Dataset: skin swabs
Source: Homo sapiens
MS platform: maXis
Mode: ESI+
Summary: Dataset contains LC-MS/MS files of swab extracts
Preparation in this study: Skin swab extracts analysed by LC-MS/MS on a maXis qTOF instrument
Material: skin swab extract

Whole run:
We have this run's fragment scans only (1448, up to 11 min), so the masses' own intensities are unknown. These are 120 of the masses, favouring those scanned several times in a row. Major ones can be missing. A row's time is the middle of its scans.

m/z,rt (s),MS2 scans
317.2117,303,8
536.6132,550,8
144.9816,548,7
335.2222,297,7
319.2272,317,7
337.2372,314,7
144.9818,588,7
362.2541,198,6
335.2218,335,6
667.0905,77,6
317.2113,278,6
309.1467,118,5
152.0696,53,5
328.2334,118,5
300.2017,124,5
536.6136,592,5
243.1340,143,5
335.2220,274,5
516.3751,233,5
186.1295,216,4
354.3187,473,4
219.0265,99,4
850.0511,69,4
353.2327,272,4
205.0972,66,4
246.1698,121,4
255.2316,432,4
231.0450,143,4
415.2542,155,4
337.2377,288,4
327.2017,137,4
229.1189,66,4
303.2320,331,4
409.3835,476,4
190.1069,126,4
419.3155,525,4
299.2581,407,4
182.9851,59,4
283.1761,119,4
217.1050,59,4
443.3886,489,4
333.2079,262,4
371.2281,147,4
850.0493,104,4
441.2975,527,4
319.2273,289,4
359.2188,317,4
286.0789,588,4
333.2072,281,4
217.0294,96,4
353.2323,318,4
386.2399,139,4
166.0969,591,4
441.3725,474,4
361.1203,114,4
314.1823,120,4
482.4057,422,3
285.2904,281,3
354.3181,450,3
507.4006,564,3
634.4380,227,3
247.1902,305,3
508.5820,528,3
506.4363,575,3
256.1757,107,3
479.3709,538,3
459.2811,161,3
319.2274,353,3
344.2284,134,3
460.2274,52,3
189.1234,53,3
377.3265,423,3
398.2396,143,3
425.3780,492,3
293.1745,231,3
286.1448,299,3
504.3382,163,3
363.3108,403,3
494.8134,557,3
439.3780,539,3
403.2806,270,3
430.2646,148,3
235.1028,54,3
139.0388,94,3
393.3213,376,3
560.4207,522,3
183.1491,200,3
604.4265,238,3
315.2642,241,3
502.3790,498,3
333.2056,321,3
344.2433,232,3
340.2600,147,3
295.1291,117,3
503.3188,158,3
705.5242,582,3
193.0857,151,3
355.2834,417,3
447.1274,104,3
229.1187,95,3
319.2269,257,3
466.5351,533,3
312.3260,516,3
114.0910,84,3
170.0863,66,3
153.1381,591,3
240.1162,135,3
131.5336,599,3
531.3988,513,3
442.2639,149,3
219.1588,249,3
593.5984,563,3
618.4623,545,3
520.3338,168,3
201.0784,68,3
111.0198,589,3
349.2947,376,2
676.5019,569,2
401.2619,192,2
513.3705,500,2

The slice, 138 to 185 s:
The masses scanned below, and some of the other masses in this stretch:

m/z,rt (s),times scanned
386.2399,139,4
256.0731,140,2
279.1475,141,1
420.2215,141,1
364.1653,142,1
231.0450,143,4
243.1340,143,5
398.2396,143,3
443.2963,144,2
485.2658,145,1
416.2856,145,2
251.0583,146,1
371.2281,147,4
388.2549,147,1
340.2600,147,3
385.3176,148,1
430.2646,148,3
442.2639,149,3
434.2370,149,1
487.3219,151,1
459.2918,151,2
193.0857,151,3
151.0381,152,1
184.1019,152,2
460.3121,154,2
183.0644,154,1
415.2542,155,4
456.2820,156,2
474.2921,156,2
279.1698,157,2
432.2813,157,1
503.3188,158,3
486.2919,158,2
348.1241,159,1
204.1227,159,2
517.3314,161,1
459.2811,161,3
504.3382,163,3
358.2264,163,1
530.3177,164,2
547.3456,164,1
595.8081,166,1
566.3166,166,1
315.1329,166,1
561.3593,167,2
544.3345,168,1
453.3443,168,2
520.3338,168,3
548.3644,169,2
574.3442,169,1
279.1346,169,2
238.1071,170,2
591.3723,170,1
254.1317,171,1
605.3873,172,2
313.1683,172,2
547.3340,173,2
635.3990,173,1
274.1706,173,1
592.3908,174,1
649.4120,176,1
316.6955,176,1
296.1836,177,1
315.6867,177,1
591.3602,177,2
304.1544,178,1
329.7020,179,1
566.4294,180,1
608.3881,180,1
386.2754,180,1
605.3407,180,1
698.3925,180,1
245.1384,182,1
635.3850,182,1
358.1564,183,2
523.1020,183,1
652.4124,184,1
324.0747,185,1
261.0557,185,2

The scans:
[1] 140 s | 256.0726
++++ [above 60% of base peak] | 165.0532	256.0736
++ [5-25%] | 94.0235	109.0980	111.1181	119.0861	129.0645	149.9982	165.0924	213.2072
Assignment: Formula candidates: C11H15NO4P+ 0.35. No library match.

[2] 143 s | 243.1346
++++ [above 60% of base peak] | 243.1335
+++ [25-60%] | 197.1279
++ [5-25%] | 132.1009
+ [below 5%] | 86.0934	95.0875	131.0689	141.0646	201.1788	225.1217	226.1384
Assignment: Neutral losses: CH2O2 to 197.1279. C11H19N2O4+; most likely C11H18N2O4 as [M+H]+. No structure assigned. (p = 0.86). Likely class: Carboxylic acids and derivatives.
Possible structures for C11H18N2O4 [M+H]+ (probability): Pyroglutamylleucine, CC(C)CC(NC(=O)C1CCC(=O)N1)C(=O)O, p=0.35 | 2-[(5-oxopyrrolidine-2-carbonyl)amino]hexanoic acid, CCCCC(NC(=O)C1CCC(=O)N1)C(=O)O, p=0.06 | PyroglutamylIsoleucine, CCC(C)C(NC(=O)C1CCC(=O)N1)C(=O)O, p=0.05 | not listed, p=0.54

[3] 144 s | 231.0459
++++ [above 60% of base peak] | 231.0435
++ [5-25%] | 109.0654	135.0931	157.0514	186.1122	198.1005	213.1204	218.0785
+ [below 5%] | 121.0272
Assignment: Tentative composition C16H7O2+. May be an in-source fragment.

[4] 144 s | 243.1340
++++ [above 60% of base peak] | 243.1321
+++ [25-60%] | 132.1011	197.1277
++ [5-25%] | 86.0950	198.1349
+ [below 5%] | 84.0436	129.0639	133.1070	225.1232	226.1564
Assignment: Composition C11H19N2O4+; not identified further. (p = 1.00) Likely class: Carboxylic acids and derivatives.

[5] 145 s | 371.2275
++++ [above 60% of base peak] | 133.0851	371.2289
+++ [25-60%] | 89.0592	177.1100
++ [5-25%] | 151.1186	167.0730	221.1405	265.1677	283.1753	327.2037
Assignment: Fragment formulas: 327.2037 C14H31O8+, 283.1753 C12H27O7+, 221.1405 C10H21O5+, 177.1100 C8H17O4+, 133.0851 C6H13O3+, 89.0592 C4H9O2+. Composition C16H35O9+; not identified further. (p = 0.97)

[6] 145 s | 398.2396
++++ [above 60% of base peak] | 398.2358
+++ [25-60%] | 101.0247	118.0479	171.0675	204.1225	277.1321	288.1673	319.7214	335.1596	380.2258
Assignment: Neutral losses: H2O to 380.2258. Tentative composition C17H36NO9+. A better scan would help confirm this.

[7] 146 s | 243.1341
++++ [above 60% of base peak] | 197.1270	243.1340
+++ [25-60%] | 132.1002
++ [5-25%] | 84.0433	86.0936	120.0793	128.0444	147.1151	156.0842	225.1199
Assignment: Neutral losses: CH2O2 to 197.1270. C11H19N2O4+; most likely C11H18N2O4 as [M+H]+. No structure assigned. (p = 0.88). Likely class: Carboxylic acids and derivatives. A better scan would help confirm this.
Possible structures for C11H18N2O4 [M+H]+ (probability): Pyroglutamylleucine, CC(C)CC(NC(=O)C1CCC(=O)N1)C(=O)O, p=0.36 | PyroglutamylIsoleucine, CCC(C)C(NC(=O)C1CCC(=O)N1)C(=O)O, p=0.17 | 2-[(5-oxopyrrolidine-2-carbonyl)amino]hexanoic acid, CCCCC(NC(=O)C1CCC(=O)N1)C(=O)O, p=0.10 | not listed, p=0.37

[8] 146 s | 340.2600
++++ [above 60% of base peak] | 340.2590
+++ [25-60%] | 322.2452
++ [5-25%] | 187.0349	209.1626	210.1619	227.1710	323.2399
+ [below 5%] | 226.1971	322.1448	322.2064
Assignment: C18H34N3O3+; most likely C18H33N3O3 as [M+H]+. No structure assigned. A better scan would help confirm this. (p = 0.77).
Possible structures for C18H33N3O3 [M+H]+ (probability): O=C1CCCCCNC(=O)CCCCCNC(=O)CCCCCN1, p=0.35 | 1-[4,6-bis(1-hydroxypentyl)-1,3,5-triazin-2-yl]pentan-1-ol, CCCCC(O)c1nc(C(O)CCCC)nc(C(O)CCCC)n1, p=0.03 | not listed, p=0.62

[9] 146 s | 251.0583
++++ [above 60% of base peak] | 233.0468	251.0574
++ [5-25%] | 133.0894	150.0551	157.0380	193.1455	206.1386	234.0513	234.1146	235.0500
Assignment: Neutral losses: H2O to 233.0468. Formula candidates: C12H12ClN2O2+ 0.35; C10H11N4O2S+ 0.09. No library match.

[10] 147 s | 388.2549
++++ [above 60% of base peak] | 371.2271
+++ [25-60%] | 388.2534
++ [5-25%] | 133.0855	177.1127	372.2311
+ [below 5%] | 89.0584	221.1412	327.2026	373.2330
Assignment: Neutral losses: NH3 to 371.2271. [M+NH4]+ of C16H34O9, probably Octaethylene glycol, OCCOCCOCCOCCOCCOCCOCCOCCO. (p = 0.89). Likely class: Organooxygen compounds.
Possible structures for C16H34O9 [M+NH4]+ (probability): Octaethylene glycol, OCCOCCOCCOCCOCCOCCOCCOCCO, p=0.89 | not listed, p=0.11

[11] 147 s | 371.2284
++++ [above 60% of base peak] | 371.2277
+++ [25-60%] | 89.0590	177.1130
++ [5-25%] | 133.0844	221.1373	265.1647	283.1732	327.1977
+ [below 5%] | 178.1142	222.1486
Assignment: Elutes with scan 10, and the two masses fit one molecule, C16H34O9, as [M+NH4]+ there and [M+H]+ here. Assigned ions: 177.1130 C8H17O4+, 89.0590 C4H9O2+. [M+H]+ of C16H34O9, probably Octaethylene glycol, OCCOCCOCCOCCOCCOCCOCCOCCO. (p = 0.79). Likely class: Organooxygen compounds.
Possible structures for C16H34O9 [M+H]+ (probability): Octaethylene glycol, OCCOCCOCCOCCOCCOCCOCCOCCO, p=0.79 | not listed, p=0.21

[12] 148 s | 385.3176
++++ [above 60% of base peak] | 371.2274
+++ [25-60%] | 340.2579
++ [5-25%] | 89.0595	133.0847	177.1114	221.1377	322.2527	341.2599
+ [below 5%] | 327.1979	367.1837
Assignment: Neutral losses: C2H7N to 340.2579. Small ions: 89.0595 C4H9O2+. No formula scored well. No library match.

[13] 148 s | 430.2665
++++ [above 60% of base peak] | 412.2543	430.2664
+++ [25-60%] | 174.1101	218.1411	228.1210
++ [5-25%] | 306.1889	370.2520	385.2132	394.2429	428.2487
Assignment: Neutral losses: H2O to 412.2543, 2 H2O to 394.2429. No formula scored well. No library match.

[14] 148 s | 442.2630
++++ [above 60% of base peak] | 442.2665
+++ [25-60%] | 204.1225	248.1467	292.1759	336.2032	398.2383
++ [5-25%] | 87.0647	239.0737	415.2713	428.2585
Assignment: C19H40NO10+; most likely C19H39NO10 as [M+H]+. No structure assigned. A better scan would help confirm this. (p = 0.75).
Possible structures for C19H39NO10 [M+H]+ (probability): O=CN(CCOCCOCCOCCO)CCOCCOCCOCCOCCO (in silico), p=0.13 | not listed, p=0.87

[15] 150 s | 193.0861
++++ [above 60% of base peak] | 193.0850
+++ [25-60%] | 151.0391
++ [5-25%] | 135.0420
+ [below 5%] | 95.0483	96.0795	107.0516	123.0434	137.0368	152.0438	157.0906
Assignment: Assigned product ions: 151.0391 C8H7O3+, 135.0420 C8H7O2+. Composition C11H13O3+; not identified further. (p = 0.98)

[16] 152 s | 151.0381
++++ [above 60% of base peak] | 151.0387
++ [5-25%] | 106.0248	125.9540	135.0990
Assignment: Composition C8H7O3+; not identified further. May be an in-source fragment.

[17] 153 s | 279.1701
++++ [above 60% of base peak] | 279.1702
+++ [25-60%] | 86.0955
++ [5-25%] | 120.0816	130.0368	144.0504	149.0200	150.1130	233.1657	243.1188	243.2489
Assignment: Assigned product ions: 233.1657 C14H21N2O+, 120.0816 C8H10N+, 86.0955 C5H12N+. C15H23N2O3+; most likely C15H22N2O3 as [M+H]+. No structure assigned. (p = 0.96). Likely class: Carboxylic acids and derivatives.
Possible structures for C15H22N2O3 [M+H]+ (probability): H-Leu-Phe-OH, CC(C)CC(N)C(=O)NC(Cc1ccccc1)C(=O)O, p=0.14 | H-Ile-Phe, CCC(C)C(N)C(=O)NC(Cc1ccccc1)C(=O)O, p=0.06 | 2-(2-aminohexanoylamino)-3-phenylpropanoic acid, CCCCC(N)C(=O)NC(Cc1ccccc1)C(=O)O, p=0.03 | not listed, p=0.77

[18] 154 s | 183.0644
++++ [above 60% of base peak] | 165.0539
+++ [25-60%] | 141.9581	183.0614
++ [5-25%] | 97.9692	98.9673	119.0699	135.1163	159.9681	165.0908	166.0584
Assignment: C9H11O4+; most likely C9H10O4 as [M+H]+. No structure assigned. (p = 0.95)

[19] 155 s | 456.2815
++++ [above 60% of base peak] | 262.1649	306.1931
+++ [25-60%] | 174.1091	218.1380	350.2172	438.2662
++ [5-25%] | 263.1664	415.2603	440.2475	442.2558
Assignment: Tentative composition C20H42NO10+. This ion alone may not settle the call. (p = 0.88)

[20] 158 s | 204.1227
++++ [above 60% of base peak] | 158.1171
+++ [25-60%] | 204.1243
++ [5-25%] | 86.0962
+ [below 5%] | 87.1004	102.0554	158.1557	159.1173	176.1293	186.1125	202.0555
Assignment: Composition C9H18NO4+; not identified further. (p = 0.92) Likely class: Carboxylic acids and derivatives.

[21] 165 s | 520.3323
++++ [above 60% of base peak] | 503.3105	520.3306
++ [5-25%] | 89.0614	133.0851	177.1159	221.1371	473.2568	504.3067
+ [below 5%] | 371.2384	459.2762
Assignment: Composition C22H50NO12+; not identified further. (p = 1.00) Likely class: Organooxygen compounds.

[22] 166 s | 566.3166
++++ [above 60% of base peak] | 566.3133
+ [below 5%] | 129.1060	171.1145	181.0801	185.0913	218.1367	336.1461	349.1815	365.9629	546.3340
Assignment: Tentative composition C24H49NNaO12+. This ion alone may not settle the call. (p = 0.72)

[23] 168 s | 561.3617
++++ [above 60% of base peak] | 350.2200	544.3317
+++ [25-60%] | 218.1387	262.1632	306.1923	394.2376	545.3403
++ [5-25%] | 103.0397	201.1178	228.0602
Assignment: Neutral losses: NH3 to 544.3317. Tentative composition C24H53N2O12+. A better scan would help confirm this. (p = 0.72)

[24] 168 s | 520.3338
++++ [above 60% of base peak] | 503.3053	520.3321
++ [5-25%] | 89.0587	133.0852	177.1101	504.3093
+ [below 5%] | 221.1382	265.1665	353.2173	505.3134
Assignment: Neutral losses: NH3 to 503.3053. [M+NH4]+ of C22H46O12, probably undecaethylene glycol, OCCOCCOCCOCCOCCOCCOCCOCCOCCOCCOCCO. (p = 0.86). Likely class: Organooxygen compounds.
Possible structures for C22H46O12 [M+NH4]+ (probability): undecaethylene glycol, OCCOCCOCCOCCOCCOCCOCCOCCOCCOCCOCCO, p=0.86 | not listed, p=0.14

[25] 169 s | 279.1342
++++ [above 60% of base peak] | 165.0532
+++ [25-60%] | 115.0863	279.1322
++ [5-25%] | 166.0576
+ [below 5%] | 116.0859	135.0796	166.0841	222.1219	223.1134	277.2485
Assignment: Composition C14H19N2O4+; not identified further. This ion alone may not settle the call. (p = 0.97)

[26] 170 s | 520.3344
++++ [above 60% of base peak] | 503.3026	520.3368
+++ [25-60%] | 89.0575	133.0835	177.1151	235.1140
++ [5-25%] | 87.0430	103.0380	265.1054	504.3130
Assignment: Assigned product ions: 503.3026 C22H47O12+, 265.1054 C14H17O5+, 235.1140 C17H15O+. Tentative composition C22H50NO12+.

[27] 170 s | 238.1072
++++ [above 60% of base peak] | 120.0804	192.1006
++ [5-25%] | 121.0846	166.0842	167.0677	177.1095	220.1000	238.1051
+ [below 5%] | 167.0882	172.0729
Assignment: Neutral losses: CH2O2 to 192.1006. Tentatively N-lactoyl-phenylalanine, CC(O)C(=O)NC(Cc1ccccc1)C(=O)O (C12H15NO4, [M+H]+). (p = 0.60). Likely class: Carboxylic acids and derivatives.
Possible structures for C12H15NO4 [M+H]+ (probability): N-lactoyl-phenylalanine, CC(O)C(=O)NC(Cc1ccccc1)C(=O)O, p=0.60 | 3-hydroxypropionyl phenylalanine, O=C(CCO)NC(Cc1ccccc1)C(=O)O, p=0.07 | not listed, p=0.33

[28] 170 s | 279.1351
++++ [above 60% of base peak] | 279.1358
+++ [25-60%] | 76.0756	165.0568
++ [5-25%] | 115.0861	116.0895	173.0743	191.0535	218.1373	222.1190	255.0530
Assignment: Tentative composition C14H19N2O4+. This ion alone may not settle the call.

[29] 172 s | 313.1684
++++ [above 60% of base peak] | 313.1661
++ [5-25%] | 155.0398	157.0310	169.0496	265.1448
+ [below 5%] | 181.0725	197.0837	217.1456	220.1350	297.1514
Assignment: Formula candidates: C14H25N4O2S+ 0.24. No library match.

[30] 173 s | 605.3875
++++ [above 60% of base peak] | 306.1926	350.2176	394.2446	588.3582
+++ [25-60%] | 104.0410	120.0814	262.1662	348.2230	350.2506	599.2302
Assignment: Neutral losses: NH3 to 588.3582. Tentative composition C26H57N2O13+. This ion alone may not settle the call.

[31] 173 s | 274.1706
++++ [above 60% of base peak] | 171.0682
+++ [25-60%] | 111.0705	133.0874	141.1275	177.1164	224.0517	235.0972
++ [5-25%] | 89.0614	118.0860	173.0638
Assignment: Small ions: 118.0860 C5H12NO2+. No formula scored well. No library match.

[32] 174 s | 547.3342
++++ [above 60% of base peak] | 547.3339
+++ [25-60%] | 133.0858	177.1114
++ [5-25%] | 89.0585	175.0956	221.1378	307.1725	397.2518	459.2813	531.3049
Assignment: Fragment formulas: 221.1378 C10H21O5+, 177.1114 C8H17O4+, 133.0858 C6H13O3+. Tentatively dodecaethylene glycol, OCCOCCOCCOCCOCCOCCOCCOCCOCCOCCOCCOCCO (C24H50O13, [M+H]+). (p = 0.55). Likely class: Organooxygen compounds.
Possible structures for C24H50O13 [M+H]+ (probability): dodecaethylene glycol, OCCOCCOCCOCCOCCOCCOCCOCCOCCOCCOCCOCCO, p=0.55 | OCCOCCOCCOCCOCCOCCCCOCCOCCOCCOCCOCCOO, p=0.12 | COC(COCCOCCOCCOCCOCCOCCOCCOCCOCCOCCO)OC, p=0.05 | not listed, p=0.28

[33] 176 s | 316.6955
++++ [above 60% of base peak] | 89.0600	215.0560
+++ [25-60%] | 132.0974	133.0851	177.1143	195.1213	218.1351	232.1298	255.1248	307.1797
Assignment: Small ions: 89.0600 C4H9O2+. Possible markers: 89.0600 (polyethylene glycol unit). No formula scored well. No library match.

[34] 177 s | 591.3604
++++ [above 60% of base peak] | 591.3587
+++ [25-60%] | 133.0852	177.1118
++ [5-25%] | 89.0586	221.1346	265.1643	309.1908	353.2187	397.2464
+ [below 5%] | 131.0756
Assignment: [M+H]+ of C26H54O14, probably HO-PEG13-OH, OCCOCCOCCOCCOCCOCCOCCOCCOCCOCCOCCOCCOCCO. (p = 0.88). Likely class: Organooxygen compounds.
Possible structures for C26H54O14 [M+H]+ (probability): HO-PEG13-OH, OCCOCCOCCOCCOCCOCCOCCOCCOCCOCCOCCOCCOCCO, p=0.88 | not listed, p=0.12

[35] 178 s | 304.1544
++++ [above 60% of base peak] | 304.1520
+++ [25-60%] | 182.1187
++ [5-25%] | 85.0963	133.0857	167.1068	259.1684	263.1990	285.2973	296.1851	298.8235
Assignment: Assigned ions: 182.1187 C10H16NO2+, 167.1068 C10H15O2+. [M+H]+ of C17H21NO4; a weak lead is Cocaine, COC(=O)C1C(OC(=O)c2ccccc2)CC2CCC1N2C or something close to it.

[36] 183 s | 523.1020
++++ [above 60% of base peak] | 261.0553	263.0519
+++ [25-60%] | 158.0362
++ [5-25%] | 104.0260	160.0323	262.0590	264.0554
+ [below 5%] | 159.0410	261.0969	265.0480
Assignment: Formula candidates: C22H23N2O11S+ 0.09. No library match.

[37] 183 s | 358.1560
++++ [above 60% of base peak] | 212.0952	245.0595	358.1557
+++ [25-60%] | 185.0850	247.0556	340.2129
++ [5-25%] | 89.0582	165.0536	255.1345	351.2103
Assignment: Neutral losses: C6H10O4 to 212.0952. Small ions: 89.0582 C4H9O2+. Possible markers: 89.0582 (polyethylene glycol unit). No formula scored well. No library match.

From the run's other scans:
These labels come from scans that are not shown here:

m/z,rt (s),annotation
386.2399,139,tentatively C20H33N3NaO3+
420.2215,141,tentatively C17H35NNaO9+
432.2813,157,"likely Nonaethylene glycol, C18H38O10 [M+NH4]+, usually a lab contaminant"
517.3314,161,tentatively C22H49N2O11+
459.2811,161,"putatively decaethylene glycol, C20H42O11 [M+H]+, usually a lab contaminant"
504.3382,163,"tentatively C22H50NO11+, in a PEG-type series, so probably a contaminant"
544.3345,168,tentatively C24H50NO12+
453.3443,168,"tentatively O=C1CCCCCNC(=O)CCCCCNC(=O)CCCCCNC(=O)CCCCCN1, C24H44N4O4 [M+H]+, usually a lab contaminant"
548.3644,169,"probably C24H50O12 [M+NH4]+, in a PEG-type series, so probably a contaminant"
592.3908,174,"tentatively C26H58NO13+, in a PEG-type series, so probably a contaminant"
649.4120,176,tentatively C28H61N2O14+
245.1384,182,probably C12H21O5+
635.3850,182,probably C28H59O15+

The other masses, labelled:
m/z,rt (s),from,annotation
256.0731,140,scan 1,unknown
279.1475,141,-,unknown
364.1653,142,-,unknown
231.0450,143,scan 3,tentatively C16H7O2+
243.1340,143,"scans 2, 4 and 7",probably C11H18N2O4 [M+H]+
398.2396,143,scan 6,"tentatively C17H36NO9+, in a PEG-type series, so probably a contaminant"
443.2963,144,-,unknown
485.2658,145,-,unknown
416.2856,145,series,"probably an ethoxylated polymer, in a series 44.026 Da apart in neutral mass"
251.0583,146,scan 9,unknown
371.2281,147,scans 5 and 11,"likely Octaethylene glycol, C16H34O9 [M+H]+, usually a lab contaminant"
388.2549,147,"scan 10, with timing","probably [M+NH4]+ of the molecule that gives 371.2281 (likely Octaethylene glycol), usually a lab contaminant"
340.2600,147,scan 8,probably C18H33N3O3 [M+H]+
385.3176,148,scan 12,unknown
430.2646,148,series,"probably an ethoxylated polymer, in a series 44.026 Da apart in neutral mass"
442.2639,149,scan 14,"probably C19H39NO10 [M+H]+, in a PEG-type series, so probably a contaminant"
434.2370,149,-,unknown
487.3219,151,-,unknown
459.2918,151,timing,"probably [M+NH4]+ of the molecule that gives 442.2639 (C19H39NO10), in a PEG-type series, so probably a contaminant"
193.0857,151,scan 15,C11H13O3+
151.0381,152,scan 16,probably C8H7O3+
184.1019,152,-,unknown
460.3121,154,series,"probably an ethoxylated polymer, in a series 44.026 Da apart in neutral mass"
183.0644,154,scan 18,probably C9H10O4 [M+H]+
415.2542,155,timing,"probably [M+H]+ of the molecule that gives 432.2813 (likely Nonaethylene glycol), usually a lab contaminant"
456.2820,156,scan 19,tentatively C20H42NO10+
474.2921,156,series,"probably an ethoxylated polymer, in a series 44.026 Da apart in neutral mass"
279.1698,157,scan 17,probably C15H22N2O3 [M+H]+
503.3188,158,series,"probably an ethoxylated polymer, in a series 44.026 Da apart in neutral mass"
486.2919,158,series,"probably an ethoxylated polymer, in a series 44.026 Da apart in neutral mass"
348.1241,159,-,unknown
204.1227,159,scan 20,C9H18NO4+
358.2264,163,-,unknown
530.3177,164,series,"probably an ethoxylated polymer, in a series 44.026 Da apart in neutral mass"
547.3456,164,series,"probably an ethoxylated polymer, in a series 44.026 Da apart in neutral mass"
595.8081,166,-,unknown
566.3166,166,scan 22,tentatively C24H49NNaO12+
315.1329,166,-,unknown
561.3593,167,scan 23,tentatively C24H53N2O12+
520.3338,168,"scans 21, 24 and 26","likely undecaethylene glycol, C22H46O12 [M+NH4]+, usually a lab contaminant"
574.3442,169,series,"probably an ethoxylated polymer, in a series 44.026 Da apart in neutral mass"
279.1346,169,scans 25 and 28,probably C14H19N2O4+
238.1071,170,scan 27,"tentatively N-lactoyl-phenylalanine, C12H15NO4 [M+H]+"
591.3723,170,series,"probably an ethoxylated polymer, in a series 44.026 Da apart in neutral mass"
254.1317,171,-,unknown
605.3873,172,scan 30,tentatively C26H57N2O13+
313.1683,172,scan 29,unknown
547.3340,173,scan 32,"tentatively dodecaethylene glycol, C24H50O13 [M+H]+, usually a lab contaminant"
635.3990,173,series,"probably an ethoxylated polymer, in a series 44.026 Da apart in neutral mass"
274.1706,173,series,"probably an ethoxylated polymer, in a series 44.026 Da apart in neutral mass"
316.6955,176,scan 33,unknown
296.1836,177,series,"probably an ethoxylated polymer, in a series 44.026 Da apart in neutral mass"
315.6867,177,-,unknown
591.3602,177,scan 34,"likely HO-PEG13-OH, C26H54O14 [M+H]+, usually a lab contaminant"
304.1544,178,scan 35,"tentatively Cocaine or an isomer, C17H21NO4 [M+H]+"
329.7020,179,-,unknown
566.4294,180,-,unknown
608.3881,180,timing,"probably [M+NH4]+ of the molecule that gives 591.3602 (likely HO-PEG13-OH), usually a lab contaminant"
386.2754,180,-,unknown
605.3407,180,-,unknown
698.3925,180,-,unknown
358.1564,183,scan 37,unknown
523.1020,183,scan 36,unknown
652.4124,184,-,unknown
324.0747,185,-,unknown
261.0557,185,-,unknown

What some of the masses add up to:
- At 147 s, 2 masses probably come from one molecule, likely Octaethylene glycol (C16H34O9), usually a lab contaminant: 371.2281 [M+H]+ and 388.2549 [M+NH4]+.
- At 149 s, 2 masses probably come from one molecule, C19H39NO10, in a PEG-type series, so probably a contaminant: 442.2639 [M+H]+ and 459.2918 [M+NH4]+.
- At 157 s, 2 masses probably come from one molecule, likely Nonaethylene glycol (C18H38O10), usually a lab contaminant: 432.2813 [M+NH4]+ and 415.2542 [M+H]+.
- At 177 s, 2 masses probably come from one molecule, likely HO-PEG13-OH (C26H54O14), usually a lab contaminant: 591.3602 [M+H]+ and 608.3881 [M+NH4]+.